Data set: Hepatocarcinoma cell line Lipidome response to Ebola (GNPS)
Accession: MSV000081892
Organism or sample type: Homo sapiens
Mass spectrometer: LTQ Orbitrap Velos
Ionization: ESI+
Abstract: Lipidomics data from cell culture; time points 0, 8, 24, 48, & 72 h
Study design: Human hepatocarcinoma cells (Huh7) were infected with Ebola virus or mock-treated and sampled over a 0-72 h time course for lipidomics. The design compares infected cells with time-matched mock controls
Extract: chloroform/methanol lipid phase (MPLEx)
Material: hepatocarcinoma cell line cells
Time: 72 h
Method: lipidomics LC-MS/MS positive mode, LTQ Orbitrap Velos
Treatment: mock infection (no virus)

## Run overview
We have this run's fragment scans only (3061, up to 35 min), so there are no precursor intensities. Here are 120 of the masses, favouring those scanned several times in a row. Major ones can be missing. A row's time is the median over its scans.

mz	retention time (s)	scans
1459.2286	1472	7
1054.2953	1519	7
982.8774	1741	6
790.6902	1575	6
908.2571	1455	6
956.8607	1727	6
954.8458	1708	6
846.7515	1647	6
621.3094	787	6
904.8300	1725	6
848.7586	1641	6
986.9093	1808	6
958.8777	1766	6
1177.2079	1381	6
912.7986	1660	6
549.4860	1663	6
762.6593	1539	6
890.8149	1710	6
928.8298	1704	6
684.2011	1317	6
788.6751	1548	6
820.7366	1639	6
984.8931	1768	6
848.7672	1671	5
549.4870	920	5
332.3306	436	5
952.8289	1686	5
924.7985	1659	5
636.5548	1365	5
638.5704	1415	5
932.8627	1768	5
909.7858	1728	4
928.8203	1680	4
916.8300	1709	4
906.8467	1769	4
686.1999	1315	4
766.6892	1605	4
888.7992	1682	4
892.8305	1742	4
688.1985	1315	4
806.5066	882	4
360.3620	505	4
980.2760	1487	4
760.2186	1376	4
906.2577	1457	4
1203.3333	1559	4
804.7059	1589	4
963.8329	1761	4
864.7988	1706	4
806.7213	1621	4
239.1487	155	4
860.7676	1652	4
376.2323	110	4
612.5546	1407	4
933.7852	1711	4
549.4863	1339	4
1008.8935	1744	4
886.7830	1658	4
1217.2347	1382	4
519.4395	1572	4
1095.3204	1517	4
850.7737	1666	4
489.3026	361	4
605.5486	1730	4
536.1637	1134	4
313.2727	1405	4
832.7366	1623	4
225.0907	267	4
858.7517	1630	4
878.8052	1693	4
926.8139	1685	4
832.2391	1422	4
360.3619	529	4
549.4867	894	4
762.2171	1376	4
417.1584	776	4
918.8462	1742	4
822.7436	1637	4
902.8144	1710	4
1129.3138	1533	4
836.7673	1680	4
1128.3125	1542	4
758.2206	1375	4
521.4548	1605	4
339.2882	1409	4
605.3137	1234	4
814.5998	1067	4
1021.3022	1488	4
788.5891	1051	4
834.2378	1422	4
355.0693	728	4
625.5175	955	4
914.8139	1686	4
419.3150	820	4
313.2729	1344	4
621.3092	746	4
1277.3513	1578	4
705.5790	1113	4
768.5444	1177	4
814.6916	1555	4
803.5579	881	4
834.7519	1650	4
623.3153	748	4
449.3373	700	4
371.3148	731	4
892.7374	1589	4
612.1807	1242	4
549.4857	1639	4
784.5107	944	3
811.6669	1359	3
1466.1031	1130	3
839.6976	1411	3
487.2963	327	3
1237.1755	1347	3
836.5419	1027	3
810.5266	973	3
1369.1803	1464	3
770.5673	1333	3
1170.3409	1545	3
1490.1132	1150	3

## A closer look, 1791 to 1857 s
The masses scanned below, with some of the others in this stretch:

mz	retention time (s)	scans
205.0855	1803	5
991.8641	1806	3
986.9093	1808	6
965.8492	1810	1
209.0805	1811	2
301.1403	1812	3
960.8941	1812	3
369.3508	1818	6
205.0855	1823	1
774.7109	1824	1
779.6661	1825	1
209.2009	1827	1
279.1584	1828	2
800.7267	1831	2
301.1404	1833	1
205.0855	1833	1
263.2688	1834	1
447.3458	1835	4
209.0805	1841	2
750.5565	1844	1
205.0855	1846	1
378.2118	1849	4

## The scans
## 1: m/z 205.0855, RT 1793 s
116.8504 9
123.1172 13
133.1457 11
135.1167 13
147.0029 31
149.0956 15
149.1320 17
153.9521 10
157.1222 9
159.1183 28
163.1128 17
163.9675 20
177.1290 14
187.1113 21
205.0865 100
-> Best ion formula, uncertain: C12H13O3+. A better scan would help confirm this.

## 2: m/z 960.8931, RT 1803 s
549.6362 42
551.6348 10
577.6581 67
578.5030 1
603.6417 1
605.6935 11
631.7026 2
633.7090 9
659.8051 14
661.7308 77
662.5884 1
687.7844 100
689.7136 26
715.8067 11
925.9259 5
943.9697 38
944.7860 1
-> Best ion formula, uncertain: C61H118NO6+.

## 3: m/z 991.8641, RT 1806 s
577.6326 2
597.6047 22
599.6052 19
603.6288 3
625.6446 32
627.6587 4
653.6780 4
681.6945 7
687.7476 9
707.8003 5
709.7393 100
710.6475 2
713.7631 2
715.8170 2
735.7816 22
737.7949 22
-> The ion is C63H116NaO6+. A better scan would help confirm this.

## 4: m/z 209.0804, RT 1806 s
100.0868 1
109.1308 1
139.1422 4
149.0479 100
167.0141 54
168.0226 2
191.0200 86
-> Reads as calcium adduct ion (CaC5H17N2O4+). A better scan would help confirm this.

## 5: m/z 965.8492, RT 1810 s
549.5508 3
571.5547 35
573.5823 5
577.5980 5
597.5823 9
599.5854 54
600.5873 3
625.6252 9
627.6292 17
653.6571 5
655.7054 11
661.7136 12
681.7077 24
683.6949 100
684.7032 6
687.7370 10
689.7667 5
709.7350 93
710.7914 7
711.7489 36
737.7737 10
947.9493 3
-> The ion is C61H114NaO6+. A better scan would help confirm this.

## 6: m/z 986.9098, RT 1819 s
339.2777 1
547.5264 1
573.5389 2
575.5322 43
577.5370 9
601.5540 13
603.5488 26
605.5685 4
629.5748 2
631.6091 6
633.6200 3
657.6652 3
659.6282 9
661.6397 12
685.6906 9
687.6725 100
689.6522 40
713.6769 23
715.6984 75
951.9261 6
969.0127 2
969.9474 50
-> Best ion formula, uncertain: C63H120NO6+.

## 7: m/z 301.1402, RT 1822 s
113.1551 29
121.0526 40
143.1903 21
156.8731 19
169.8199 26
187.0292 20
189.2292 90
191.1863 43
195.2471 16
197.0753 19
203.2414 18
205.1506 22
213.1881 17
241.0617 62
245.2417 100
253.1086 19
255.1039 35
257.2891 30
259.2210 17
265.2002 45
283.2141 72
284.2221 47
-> The ion is C16H22NaO4+. Another ion of the same compound would help confirm this. Much of the strong signal is not assigned to this ion.

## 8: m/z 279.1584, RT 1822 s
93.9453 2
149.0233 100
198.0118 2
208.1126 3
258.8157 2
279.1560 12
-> Ion C16H23O4+, likely [M+H]+ of C16H22O4; structure open. Class: Benzene and substituted derivatives.
Chance of each structure for C16H22O4 [M+H]+: Diisobutyl phthalate, CC(C)COC(=O)c1ccccc1C(=O)OCC(C)C 0.27; Dibutyl phthalate, CCCCOC(=O)c1ccccc1C(=O)OCCCC 0.08; Octyl hydrogen phthalate, CCCCCCCCOC(=O)c1ccccc1C(=O)O 0.07; not listed 0.58
Annotated peaks: m/z 279.1560 C16H23O4+ (precursor); m/z 149.0233 C8H5O3+

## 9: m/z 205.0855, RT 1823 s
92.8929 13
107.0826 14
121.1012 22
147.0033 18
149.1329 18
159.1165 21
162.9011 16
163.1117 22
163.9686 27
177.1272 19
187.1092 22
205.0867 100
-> Best ion formula, uncertain: C12H13O3+. A better scan would help confirm this.

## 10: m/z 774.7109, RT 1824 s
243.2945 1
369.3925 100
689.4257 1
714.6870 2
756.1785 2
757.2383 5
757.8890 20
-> Best ion formula, uncertain: C53H92NO2+. A better scan would help confirm this. Much of the strong signal is not assigned to this ion.

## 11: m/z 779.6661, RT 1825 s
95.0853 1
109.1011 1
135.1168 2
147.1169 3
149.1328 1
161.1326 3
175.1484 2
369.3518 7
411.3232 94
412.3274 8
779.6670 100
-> A weak lead: CE 26:4, C53H88O2, [M+Na]+. Another ion of the same compound would help confirm this.
Annotated peaks: m/z 779.6670 C53H88NaO2+ (precursor); m/z 411.3232 C26H44NaO2+; m/z 369.3518 C27H45+

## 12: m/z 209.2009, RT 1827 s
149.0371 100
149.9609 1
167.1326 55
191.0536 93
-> Likely siloxane background ion. A better scan would help confirm this.

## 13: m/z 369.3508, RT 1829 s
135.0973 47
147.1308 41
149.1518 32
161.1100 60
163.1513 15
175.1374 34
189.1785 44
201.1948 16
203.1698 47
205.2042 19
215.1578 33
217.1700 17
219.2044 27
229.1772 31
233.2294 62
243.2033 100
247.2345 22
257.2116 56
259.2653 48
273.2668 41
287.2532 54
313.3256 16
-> The ion is C27H45+. A better scan would help confirm this. Much of the strong signal is not assigned to this ion.

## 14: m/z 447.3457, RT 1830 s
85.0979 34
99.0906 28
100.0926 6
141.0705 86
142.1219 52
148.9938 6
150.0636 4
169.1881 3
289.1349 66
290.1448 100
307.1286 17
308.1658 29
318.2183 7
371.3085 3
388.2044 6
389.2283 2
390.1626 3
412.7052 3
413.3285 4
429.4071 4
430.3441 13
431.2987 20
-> Best ion formula, uncertain: C28H47O4+. Much of the strong signal is not assigned to this ion.

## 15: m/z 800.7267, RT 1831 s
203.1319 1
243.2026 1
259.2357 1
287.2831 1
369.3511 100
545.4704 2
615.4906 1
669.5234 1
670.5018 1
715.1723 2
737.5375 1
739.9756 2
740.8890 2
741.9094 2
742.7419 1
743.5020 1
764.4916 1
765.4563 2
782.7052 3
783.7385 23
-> Probably CE 28:5, C55H90O2, as [M+NH4]+.
Annotated peaks: m/z 369.3511 C27H45+

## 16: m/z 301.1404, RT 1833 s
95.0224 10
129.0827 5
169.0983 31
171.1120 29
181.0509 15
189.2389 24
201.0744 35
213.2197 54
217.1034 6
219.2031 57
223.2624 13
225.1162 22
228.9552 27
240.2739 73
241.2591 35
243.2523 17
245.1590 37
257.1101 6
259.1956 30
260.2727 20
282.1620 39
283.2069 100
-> Best ion formula, uncertain: C16H22NaO4+. A better scan would help confirm this. Much of the strong signal is not assigned to this ion.

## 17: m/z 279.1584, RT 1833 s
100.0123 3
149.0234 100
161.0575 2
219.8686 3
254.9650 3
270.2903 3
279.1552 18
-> Ion C16H23O4+, likely [M+H]+ of C16H22O4; structure open. Class: Benzene and substituted derivatives.
Chance of each structure for C16H22O4 [M+H]+: Dibutyl phthalate, CCCCOC(=O)c1ccccc1C(=O)OCCCC 0.29; Diisobutyl phthalate, CC(C)COC(=O)c1ccccc1C(=O)OCC(C)C 0.08; Octyl hydrogen phthalate, CCCCCCCCOC(=O)c1ccccc1C(=O)O 0.07; not listed 0.56
Annotated peaks: m/z 149.0234 C8H5O3+

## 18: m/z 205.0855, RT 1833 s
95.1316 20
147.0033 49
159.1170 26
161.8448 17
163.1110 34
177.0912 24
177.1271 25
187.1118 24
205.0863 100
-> Best ion formula, uncertain: C12H13O3+. A better scan would help confirm this.

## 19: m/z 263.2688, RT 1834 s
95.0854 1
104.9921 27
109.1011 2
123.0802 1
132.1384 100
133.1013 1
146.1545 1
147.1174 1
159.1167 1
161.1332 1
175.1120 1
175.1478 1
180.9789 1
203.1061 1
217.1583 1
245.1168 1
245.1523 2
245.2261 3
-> Best ion formula, uncertain: C14H35N2O2+.
Annotated peaks: m/z 132.1384 C7H18NO+

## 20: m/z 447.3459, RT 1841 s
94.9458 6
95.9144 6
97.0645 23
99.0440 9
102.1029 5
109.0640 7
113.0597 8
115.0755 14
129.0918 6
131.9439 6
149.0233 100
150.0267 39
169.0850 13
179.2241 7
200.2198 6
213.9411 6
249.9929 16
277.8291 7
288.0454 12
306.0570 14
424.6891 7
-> [M+H]+ of C28H46O4; a weak lead is Didecyl phthalate, CCCCCCCCCCOC(=O)c1ccccc1C(=O)OCCCCCCCCCC or something close to it. Class: Benzene and substituted derivatives.
Chance of each structure for C28H46O4 [M+H]+: Didecyl phthalate, CCCCCCCCCCOC(=O)c1ccccc1C(=O)OCCCCCCCCCC 0.10; bis(2-propylheptyl) benzene-1,2-dicarboxylate, CCCCCC(CCC)COC(=O)c1ccccc1C(=O)OCC(CCC)CCCCC 0.07; not listed 0.83
Annotated peaks: m/z 169.0850 C9H13O3+; m/z 149.0233 C8H5O3+; m/z 129.0918 C7H13O2+; m/z 115.0755 C6H11O2+; m/z 113.0597 C6H9O2+; m/z 109.0640 C7H9O+; m/z 99.0440 C5H7O2+; m/z 97.0645 C6H9O+

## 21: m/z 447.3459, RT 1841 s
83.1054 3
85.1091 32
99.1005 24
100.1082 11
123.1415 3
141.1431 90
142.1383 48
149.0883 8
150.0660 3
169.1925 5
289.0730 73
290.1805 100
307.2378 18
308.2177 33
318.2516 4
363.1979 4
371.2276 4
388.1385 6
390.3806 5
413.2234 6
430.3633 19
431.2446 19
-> The ion is C28H47O4+. A better scan would help confirm this. Much of the strong signal is not assigned to this ion.

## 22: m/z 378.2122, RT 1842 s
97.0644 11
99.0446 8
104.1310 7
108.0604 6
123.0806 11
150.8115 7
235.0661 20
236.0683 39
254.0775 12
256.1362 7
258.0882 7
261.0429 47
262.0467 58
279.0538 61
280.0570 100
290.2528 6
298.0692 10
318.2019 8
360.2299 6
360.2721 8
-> By mass alone: 123.0806 C8H11O+, 99.0446 C5H7O2+, 97.0644 C6H9O+.

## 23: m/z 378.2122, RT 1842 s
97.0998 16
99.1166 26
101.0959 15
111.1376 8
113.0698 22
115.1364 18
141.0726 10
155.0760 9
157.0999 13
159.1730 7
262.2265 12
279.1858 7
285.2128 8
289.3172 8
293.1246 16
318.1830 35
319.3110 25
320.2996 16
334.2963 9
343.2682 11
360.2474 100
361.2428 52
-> By mass alone: 101.0959 C6H13O+, 99.1166 C7H15+.

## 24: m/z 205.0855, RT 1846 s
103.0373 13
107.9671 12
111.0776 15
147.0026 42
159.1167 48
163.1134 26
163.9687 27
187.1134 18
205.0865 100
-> Best ion formula, uncertain: C12H13O3+. A better scan would help confirm this.

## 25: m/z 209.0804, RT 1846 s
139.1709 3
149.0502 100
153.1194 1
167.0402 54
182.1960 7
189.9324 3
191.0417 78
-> The ion is C11H13O4+. A better scan would help confirm this. Much of the strong signal is not assigned to this ion.

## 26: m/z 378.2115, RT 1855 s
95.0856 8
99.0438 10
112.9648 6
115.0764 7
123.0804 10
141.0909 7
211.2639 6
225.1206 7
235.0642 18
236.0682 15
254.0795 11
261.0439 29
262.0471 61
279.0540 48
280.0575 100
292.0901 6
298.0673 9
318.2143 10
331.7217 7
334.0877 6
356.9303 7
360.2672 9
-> By mass alone: 141.0909 C8H13O2+, 123.0804 C8H11O+, 99.0438 C5H7O2+, 95.0856 C7H11+.

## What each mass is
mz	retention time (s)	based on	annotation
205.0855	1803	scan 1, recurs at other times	tentatively C12H13O3+ (perhaps background, or a peak's tail)
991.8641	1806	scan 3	probably C63H116NaO6+
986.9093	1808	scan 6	tentatively C63H120NO6+
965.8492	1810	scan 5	probably C61H114NaO6+
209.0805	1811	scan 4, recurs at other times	probably a calcium adduct ion (perhaps background, or a peak's tail)
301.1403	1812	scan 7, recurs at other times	probably C16H22NaO4+ (the spectrum may be mixed) (perhaps background, or a peak's tail)
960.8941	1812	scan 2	tentatively C61H118NO6+
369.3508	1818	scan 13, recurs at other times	probably C27H45+ (the spectrum may be mixed) (perhaps background, or a peak's tail)
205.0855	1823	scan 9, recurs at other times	tentatively C12H13O3+ (perhaps background, or a peak's tail)
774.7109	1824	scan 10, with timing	probably [M+NH4]+ of the molecule that gives 779.6661 (tentatively CE 26:4)
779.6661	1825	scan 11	tentatively CE 26:4, C53H88O2 [M+Na]+
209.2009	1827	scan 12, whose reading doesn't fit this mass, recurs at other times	not assigned (perhaps background, or a peak's tail)
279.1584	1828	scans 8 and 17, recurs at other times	probably C16H22O4 [M+H]+ (perhaps background, or a peak's tail)
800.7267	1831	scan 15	likely CE 28:5, C55H90O2 [M+NH4]+
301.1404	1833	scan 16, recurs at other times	tentatively C16H22NaO4+ (the spectrum may be mixed) (perhaps background, or a peak's tail)
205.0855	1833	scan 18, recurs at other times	tentatively C12H13O3+ (perhaps background, or a peak's tail)
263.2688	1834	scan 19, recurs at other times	tentatively C14H35N2O2+ (perhaps background, or a peak's tail)
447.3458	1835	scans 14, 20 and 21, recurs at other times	tentatively Didecyl phthalate or an isomer, C28H46O4 [M+H]+, usually a lab contaminant (perhaps background, or a peak's tail)
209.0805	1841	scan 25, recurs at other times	probably C11H13O4+ (the spectrum may be mixed) (perhaps background, or a peak's tail)
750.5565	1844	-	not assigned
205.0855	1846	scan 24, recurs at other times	tentatively C12H13O3+ (perhaps background, or a peak's tail)
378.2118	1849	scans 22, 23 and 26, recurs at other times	not assigned (perhaps background, or a peak's tail)

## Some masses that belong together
- At 1825 s, 2 masses probably come from one molecule, tentatively CE 26:4 (C53H88O2): 779.6661 [M+Na]+ and 774.7109 [M+NH4]+.